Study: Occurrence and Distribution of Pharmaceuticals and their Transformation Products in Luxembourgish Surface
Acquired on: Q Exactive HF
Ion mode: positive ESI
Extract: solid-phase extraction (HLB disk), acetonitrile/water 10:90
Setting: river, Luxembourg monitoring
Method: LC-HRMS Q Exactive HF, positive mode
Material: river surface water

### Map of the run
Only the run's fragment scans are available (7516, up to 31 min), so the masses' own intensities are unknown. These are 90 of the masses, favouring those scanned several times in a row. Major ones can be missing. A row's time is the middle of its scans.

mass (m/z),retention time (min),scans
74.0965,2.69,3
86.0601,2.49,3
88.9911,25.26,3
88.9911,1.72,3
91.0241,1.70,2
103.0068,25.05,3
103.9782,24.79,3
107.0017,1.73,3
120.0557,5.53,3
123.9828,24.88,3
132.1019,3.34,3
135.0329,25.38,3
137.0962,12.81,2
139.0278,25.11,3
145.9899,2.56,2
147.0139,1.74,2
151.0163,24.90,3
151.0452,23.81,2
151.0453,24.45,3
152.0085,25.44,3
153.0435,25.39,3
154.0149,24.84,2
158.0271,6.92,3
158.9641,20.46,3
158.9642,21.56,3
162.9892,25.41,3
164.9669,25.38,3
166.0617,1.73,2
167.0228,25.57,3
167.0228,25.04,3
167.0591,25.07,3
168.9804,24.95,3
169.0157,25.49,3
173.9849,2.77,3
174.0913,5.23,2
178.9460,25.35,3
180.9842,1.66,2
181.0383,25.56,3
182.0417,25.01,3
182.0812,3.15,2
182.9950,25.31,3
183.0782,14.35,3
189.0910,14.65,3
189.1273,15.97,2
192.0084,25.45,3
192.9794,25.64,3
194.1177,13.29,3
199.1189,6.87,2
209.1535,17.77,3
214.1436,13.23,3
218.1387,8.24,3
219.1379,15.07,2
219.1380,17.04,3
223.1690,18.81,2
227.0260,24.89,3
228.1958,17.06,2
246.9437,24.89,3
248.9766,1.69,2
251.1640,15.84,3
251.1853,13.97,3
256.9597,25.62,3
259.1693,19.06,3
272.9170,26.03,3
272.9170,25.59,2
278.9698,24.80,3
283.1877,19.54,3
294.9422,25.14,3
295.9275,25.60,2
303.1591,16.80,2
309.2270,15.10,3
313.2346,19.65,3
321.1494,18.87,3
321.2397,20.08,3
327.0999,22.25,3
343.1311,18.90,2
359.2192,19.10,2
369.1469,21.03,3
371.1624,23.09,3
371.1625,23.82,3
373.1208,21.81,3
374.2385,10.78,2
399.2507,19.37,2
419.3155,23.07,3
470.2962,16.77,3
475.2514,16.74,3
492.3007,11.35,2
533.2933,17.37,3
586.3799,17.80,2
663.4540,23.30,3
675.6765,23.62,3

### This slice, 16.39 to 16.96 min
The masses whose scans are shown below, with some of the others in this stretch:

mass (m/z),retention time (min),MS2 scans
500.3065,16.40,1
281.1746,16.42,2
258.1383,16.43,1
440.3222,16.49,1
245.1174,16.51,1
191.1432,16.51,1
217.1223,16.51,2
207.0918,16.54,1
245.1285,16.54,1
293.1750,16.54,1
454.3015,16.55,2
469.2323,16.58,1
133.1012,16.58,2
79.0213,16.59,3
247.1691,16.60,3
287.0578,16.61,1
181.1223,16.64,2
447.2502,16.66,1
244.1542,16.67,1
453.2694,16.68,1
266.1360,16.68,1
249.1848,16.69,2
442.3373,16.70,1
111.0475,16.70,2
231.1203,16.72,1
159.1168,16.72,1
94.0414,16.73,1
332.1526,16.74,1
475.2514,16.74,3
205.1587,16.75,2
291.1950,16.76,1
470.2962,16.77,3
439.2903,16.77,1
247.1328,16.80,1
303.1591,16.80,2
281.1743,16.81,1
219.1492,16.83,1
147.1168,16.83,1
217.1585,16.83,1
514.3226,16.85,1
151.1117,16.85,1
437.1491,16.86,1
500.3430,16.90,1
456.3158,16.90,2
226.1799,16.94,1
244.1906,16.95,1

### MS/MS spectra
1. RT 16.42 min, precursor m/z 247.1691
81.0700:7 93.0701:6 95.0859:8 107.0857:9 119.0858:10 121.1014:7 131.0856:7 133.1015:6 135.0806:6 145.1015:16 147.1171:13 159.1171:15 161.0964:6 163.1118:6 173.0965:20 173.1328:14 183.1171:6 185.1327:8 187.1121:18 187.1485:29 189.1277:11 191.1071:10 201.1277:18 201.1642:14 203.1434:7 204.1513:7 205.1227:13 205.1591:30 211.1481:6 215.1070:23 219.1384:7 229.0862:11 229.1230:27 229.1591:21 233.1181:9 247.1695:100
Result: Ion formula C16H23O2+; adduct and structure open. Estimated probability 0.99.
Assigned peaks:
  81.0700 C6H9+
  93.0701 C7H9+
  95.0859 C7H11+
  107.0857 C8H11+
  119.0858 C9H11+
  121.1014 C9H13+
  131.0856 C10H11+
  133.1015 C10H13+
  135.0806 C9H11O+
  145.1015 C11H13+
  147.1171 C11H15+
  159.1171 C12H15+
  161.0964 C11H13O+
  163.1118 C11H15O+
  173.0965 C12H13O+
  173.1328 C13H17+
  183.1171 C14H15+
  185.1327 C14H17+
  187.1121 C13H15O+
  187.1485 C14H19+
  189.1277 C13H17O+
  191.1071 C12H15O2+
  201.1277 C14H17O+
  201.1642 C15H21+
  203.1434 C14H19O+
  204.1513 C14H20O+•
  205.1227 C13H17O2+
  205.1591 C14H21O+
  211.1481 C16H19+
  219.1384 C14H19O2+
  229.1591 C16H21O+
  247.1695 C16H23O2+ precursor

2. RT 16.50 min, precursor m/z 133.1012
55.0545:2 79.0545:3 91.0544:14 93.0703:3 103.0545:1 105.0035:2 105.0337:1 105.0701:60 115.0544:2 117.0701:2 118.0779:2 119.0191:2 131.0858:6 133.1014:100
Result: Ion formula C10H13+; adduct and structure open. Estimated probability 1.00.
Assigned peaks:
  79.0545 C6H7+
  91.0544 C7H7+
  93.0703 C7H9+
  105.0701 C8H9+
  133.1014 C10H13+ precursor

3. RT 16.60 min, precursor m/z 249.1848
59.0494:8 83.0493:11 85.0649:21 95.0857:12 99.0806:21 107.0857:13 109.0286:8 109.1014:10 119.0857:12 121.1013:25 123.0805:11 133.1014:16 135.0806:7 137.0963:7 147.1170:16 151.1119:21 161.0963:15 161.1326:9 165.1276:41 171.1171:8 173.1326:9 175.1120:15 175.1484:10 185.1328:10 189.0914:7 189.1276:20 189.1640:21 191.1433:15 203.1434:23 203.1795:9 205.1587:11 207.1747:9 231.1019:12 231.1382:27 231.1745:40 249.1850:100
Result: Ion formula C16H25O2+; adduct and structure open. Estimated probability 0.99.
Assigned peaks:
  59.0494 C3H7O+
  83.0493 C5H7O+
  85.0649 C5H9O+
  95.0857 C7H11+
  99.0806 C6H11O+
  107.0857 C8H11+
  109.0286 C6H5O2+
  109.1014 C8H13+
  119.0857 C9H11+
  121.1013 C9H13+
  123.0805 C8H11O+
  133.1014 C10H13+
  135.0806 C9H11O+
  137.0963 C9H13O+
  147.1170 C11H15+
  151.1119 C10H15O+
  161.0963 C11H13O+
  161.1326 C12H17+
  165.1276 C11H17O+
  171.1171 C13H15+
  173.1326 C13H17+
  175.1120 C12H15O+
  175.1484 C13H19+
  185.1328 C14H17+
  189.1276 C13H17O+
  189.1640 C14H21+
  191.1433 C13H19O+
  203.1434 C14H19O+
  203.1795 C15H23+
  205.1587 C14H21O+
  207.1747 C14H23O+
  231.1745 C16H23O+
  249.1850 C16H25O2+ precursor

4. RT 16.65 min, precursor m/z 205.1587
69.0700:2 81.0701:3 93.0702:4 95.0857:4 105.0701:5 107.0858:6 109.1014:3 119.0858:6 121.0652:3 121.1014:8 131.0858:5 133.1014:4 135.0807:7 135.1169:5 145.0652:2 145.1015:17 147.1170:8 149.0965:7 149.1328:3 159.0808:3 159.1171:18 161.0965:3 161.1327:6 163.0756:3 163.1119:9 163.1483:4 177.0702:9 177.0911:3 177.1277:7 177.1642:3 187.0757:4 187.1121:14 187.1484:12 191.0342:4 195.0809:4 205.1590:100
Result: Ion formula C14H21O+; adduct and structure open. Estimated probability 1.00.
Assigned peaks:
  69.0700 C5H9+
  81.0701 C6H9+
  93.0702 C7H9+
  95.0857 C7H11+
  105.0701 C8H9+
  107.0858 C8H11+
  109.1014 C8H13+
  119.0858 C9H11+
  121.0652 C8H9O+
  121.1014 C9H13+
  131.0858 C10H11+
  133.1014 C10H13+
  135.0807 C9H11O+
  135.1169 C10H15+
  145.1015 C11H13+
  147.1170 C11H15+
  149.0965 C10H13O+
  149.1328 C11H17+
  159.1171 C12H15+
  161.0965 C11H13O+
  161.1327 C12H17+
  163.1119 C11H15O+
  163.1483 C12H19+
  177.1277 C12H17O+
  177.1642 C13H21+
  187.1484 C14H19+
  205.1590 C14H21O+ precursor

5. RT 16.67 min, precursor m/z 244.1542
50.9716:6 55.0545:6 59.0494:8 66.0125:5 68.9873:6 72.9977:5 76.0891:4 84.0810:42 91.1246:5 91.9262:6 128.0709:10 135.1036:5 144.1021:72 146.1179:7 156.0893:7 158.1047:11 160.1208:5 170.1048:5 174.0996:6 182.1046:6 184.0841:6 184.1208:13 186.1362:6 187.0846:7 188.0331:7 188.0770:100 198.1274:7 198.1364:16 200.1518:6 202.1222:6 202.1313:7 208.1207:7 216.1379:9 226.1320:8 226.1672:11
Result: Ion formula C12H22NO4+; adduct and structure open.

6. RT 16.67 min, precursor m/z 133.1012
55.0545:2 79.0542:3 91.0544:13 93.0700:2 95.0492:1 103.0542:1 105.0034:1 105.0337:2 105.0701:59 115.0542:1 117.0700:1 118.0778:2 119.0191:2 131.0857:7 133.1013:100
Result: Ion formula C10H13+; adduct and structure open. Estimated probability 1.00.
Assigned peaks:
  79.0542 C6H7+
  91.0544 C7H7+
  105.0701 C8H9+
  133.1013 C10H13+ precursor

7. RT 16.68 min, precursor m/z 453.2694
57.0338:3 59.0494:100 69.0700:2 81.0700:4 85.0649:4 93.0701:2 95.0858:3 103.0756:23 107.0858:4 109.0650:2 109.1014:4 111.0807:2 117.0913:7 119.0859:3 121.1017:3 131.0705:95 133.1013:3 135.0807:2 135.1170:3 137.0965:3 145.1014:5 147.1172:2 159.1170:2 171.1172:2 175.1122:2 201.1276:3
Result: Ion formula probably C21H41O10+. Estimated probability 0.56.
Assigned peaks:
  59.0494 C3H7O+
  85.0649 C5H9O+
  103.0756 C5H11O2+
  117.0913 C6H13O2+
  131.0705 C6H11O3+
  145.1014 C11H13+

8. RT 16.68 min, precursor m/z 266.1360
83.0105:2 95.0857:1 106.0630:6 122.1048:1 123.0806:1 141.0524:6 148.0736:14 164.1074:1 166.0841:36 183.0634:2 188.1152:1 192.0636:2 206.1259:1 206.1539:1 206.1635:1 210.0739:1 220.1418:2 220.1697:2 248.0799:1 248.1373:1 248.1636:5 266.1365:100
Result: Tentatively Icaridin acid, CCC(C)OC(=O)N1CCCCC1CC(=O)O or a related isomer (C12H21NO4, [M+Na]+). Estimated probability 0.58.
Assigned peaks:
  83.0105 C2H4NaO2+
  106.0630 C5H9NNa+
  141.0524 C5H10NaO3+
  148.0736 C7H11NNaO+
  166.0841 C7H13NNaO2+
  183.0634 C7H12NaO4+
  192.0636 C8H11NNaO3+
  266.1365 C12H21NNaO4+ precursor

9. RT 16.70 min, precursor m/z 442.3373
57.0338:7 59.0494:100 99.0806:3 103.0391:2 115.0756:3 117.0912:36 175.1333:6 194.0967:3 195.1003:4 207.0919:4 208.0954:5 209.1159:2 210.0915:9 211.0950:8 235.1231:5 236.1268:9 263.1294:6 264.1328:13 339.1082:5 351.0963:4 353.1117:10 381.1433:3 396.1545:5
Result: Likely PPG (7), CC(O)COC(C)COC(C)COC(C)COC(C)COC(C)COC(C)CO (C21H44O8, [M+NH4]+). Estimated probability 0.86.
Assigned peaks:
  57.0338 C3H5O+
  59.0494 C3H7O+
  117.0912 C6H13O2+
  175.1333 C9H19O3+
Ranked candidates for C21H44O8 [M+NH4]+:
  PPG (7), CC(O)COC(C)COC(C)COC(C)COC(C)COC(C)COC(C)CO (86%)
  none of these (14%)

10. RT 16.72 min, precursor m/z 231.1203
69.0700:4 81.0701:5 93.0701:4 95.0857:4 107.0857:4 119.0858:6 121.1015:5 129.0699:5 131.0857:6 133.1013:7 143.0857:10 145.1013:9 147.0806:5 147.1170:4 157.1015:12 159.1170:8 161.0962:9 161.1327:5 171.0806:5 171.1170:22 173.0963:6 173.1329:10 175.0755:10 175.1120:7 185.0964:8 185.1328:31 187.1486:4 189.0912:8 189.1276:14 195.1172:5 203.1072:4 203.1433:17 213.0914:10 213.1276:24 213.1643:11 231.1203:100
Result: Low-mass fragments fit 173.1329 C13H17+, 171.1170 C13H15+, 159.1170 C12H15+, 157.1015 C12H13+, 147.1170 C11H15+, 145.1013 C11H13+, 143.0857 C11H11+, 133.1013 C10H13+, 131.0857 C10H11+, 129.0699 C10H9+, 121.1015 C9H13+, 119.0858 C9H11+, 107.0857 C8H11+, 95.0857 C7H11+, 93.0701 C7H9+, 81.0701 C6H9+, 69.0700 C5H9+. No formula scored well. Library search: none.

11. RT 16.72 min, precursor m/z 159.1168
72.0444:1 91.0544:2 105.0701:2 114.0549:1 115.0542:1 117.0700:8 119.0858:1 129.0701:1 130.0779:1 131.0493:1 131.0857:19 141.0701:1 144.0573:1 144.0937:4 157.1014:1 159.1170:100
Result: Ion formula C12H15+; adduct and structure open. Estimated probability 1.00.
Assigned peaks:
  91.0544 C7H7+
  105.0701 C8H9+
  117.0700 C9H9+
  119.0858 C9H11+
  129.0701 C10H9+
  131.0857 C10H11+
  144.0937 C11H12+•
  159.1170 C12H15+ precursor

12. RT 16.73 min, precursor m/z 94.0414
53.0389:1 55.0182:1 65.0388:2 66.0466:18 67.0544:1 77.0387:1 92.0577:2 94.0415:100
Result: Neutral losses: CO to 66.0466. Low-mass fragments fit 65.0388 C5H5+, 55.0182 C3H3O+, 53.0389 C4H5+. No formula scored well. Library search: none.

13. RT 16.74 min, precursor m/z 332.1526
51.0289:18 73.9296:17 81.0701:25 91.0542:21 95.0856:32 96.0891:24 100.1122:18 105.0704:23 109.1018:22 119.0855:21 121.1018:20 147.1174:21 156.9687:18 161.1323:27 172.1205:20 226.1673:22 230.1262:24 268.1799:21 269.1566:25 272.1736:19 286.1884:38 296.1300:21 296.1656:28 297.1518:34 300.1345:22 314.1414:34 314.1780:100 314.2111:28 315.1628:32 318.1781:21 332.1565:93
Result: Ion formula probably C15H26NO5S+. This scan alone may not settle the call.

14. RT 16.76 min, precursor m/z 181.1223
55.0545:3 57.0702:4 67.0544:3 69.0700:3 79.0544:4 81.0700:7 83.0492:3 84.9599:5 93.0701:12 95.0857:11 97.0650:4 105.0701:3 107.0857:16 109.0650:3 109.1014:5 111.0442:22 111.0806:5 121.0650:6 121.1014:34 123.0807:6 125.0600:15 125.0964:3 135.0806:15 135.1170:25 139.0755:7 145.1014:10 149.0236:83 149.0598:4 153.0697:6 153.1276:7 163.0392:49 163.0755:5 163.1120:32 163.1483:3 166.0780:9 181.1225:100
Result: Ion formula C11H17O2+; adduct and structure open. Estimated probability 0.99.
Assigned peaks:
  57.0702 C4H9+
  79.0544 C6H7+
  81.0700 C6H9+
  93.0701 C7H9+
  95.0857 C7H11+
  97.0650 C6H9O+
  107.0857 C8H11+
  109.1014 C8H13+
  111.0442 C6H7O2+
  111.0806 C7H11O+
  121.0650 C8H9O+
  121.1014 C9H13+
  123.0807 C8H11O+
  125.0600 C7H9O2+
  135.0806 C9H11O+
  135.1170 C10H15+
  139.0755 C8H11O2+
  145.1014 C11H13+
  153.1276 C10H17O+
  163.1120 C11H15O+
  181.1225 C11H17O2+ precursor

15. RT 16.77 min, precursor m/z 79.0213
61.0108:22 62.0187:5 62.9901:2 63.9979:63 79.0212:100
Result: [M+H]+ of C2H6OS: Dimethyl sulfoxide, C[S+](C)[O-]. Estimated probability 0.90.
Assigned peaks:
  61.0108 C2H5S+
  79.0212 C2H7OS+ precursor
Ranked candidates for C2H6OS [M+H]+:
  Dimethyl sulfoxide, C[S+](C)[O-] (90%)
  none of these (10%)

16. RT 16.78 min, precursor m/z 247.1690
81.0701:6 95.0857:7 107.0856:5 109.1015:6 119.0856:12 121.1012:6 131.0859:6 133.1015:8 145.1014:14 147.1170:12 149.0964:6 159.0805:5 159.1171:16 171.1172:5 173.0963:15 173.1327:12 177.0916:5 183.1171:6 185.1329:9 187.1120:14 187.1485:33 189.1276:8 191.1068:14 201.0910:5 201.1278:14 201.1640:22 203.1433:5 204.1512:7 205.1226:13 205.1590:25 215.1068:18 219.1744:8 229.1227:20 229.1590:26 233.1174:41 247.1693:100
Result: Ion formula C16H23O2+; adduct and structure open. Estimated probability 0.99.
Assigned peaks:
  81.0701 C6H9+
  95.0857 C7H11+
  107.0856 C8H11+
  109.1015 C8H13+
  119.0856 C9H11+
  121.1012 C9H13+
  131.0859 C10H11+
  133.1015 C10H13+
  145.1014 C11H13+
  147.1170 C11H15+
  149.0964 C10H13O+
  159.0805 C11H11O+
  159.1171 C12H15+
  171.1172 C13H15+
  173.0963 C12H13O+
  173.1327 C13H17+
  177.0916 C11H13O2+
  183.1171 C14H15+
  185.1329 C14H17+
  187.1120 C13H15O+
  187.1485 C14H19+
  189.1276 C13H17O+
  191.1068 C12H15O2+
  201.1278 C14H17O+
  201.1640 C15H21+
  203.1433 C14H19O+
  204.1512 C14H20O+•
  205.1226 C13H17O2+
  205.1590 C14H21O+
  219.1744 C15H23O+
  229.1590 C16H21O+
  247.1693 C16H23O2+ precursor

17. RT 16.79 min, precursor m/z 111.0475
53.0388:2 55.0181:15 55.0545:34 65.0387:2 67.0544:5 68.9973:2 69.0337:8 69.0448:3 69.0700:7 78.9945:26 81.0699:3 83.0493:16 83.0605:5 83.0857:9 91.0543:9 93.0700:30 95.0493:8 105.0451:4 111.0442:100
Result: No formula scored well. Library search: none.

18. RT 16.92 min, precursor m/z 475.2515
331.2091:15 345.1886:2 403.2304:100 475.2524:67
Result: C21H40NaO10+; most likely C21H40O10 as [M+Na]+. No structure assigned. Estimated probability 0.84. Class: Carboxylic acids and derivatives.
Assigned peaks:
  331.2091 C15H32NaO6+
  403.2304 C18H36NaO8+
  475.2524 C21H40NaO10+ precursor

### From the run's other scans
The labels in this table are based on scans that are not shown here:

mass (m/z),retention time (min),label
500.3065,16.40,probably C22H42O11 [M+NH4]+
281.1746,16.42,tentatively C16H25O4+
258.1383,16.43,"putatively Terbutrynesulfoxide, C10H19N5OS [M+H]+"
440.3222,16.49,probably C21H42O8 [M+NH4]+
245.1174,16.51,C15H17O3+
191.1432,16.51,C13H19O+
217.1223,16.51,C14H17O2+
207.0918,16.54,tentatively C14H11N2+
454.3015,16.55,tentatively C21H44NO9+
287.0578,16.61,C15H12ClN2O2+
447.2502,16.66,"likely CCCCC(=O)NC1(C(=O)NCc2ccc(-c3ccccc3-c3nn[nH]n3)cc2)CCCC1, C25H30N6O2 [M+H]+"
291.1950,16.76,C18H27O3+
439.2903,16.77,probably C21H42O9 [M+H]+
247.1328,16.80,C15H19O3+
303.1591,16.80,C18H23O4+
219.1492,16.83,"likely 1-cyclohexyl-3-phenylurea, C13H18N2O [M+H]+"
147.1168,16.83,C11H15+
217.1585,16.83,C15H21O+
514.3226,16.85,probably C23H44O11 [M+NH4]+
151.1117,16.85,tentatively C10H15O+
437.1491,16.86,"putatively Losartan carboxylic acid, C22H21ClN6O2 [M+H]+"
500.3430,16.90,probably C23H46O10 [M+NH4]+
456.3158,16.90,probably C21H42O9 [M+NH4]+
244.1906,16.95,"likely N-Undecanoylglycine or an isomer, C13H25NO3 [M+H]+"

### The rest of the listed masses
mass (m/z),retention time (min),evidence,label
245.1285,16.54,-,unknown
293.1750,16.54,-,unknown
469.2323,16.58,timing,probably [M+Na]+ of the molecule that gives 447.2502 (C25H30N6O2)
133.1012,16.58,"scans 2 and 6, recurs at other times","C10H13+ (perhaps background, or a peak's tail)"
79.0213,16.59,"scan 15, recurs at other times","Dimethyl sulfoxide, C2H6OS [M+H]+, usually a lab contaminant (perhaps background, or a peak's tail)"
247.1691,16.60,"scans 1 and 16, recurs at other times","C16H23O2+ (perhaps background, or a peak's tail)"
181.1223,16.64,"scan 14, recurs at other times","C11H17O2+ (perhaps background, or a peak's tail)"
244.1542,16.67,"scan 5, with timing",probably [M+H]+ of the molecule that gives 266.1360 (tentatively Icaridin acid or an isomer)
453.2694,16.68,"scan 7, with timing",probably [M+H]+ of the molecule that gives 475.2514 (C21H40O10)
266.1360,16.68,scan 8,"tentatively Icaridin acid or an isomer, C12H21NO4 [M+Na]+"
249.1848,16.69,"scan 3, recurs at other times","C16H25O2+ (perhaps background, or a peak's tail)"
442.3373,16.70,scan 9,"likely PPG (7), C21H44O8 [M+NH4]+, usually a lab contaminant"
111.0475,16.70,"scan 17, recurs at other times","unknown (perhaps background, or a peak's tail)"
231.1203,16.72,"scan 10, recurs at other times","unknown (perhaps background, or a peak's tail)"
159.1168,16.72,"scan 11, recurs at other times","C12H15+ (perhaps background, or a peak's tail)"
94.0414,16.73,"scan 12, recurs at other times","unknown (perhaps background, or a peak's tail)"
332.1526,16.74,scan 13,tentatively C15H26NO5S+
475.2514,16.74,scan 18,probably C21H40O10 [M+Na]+
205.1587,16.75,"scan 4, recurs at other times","C14H21O+ (perhaps background, or a peak's tail)"
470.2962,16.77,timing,probably [M+NH4]+ of the molecule that gives 475.2514 (C21H40O10)
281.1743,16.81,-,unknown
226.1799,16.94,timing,probably [M+H-H2O]+ of the molecule that gives 244.1906 (likely N-Undecanoylglycine or an isomer)

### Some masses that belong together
- At 16.66 min, 2 masses probably come from one molecule, likely CCCCC(=O)NC1(C(=O)NCc2ccc(-c3ccccc3-c3nn[nH]n3)cc2)CCCC1 (C25H30N6O2): 447.2502 [M+H]+ and 469.2323 [M+Na]+.
- At 16.68 min, 2 masses probably come from one molecule, tentatively Icaridin acid or an isomer (C12H21NO4): 266.1360 [M+Na]+ and 244.1542 [M+H]+.
- At 16.74 min, 3 masses probably come from one molecule, C21H40O10: 475.2514 [M+Na]+, 453.2694 [M+H]+ and 470.2962 [M+NH4]+.
- At 16.95 min, 2 masses probably come from one molecule, likely N-Undecanoylglycine or an isomer (C13H25NO3): 244.1906 [M+H]+ and 226.1799 [M+H-H2O]+.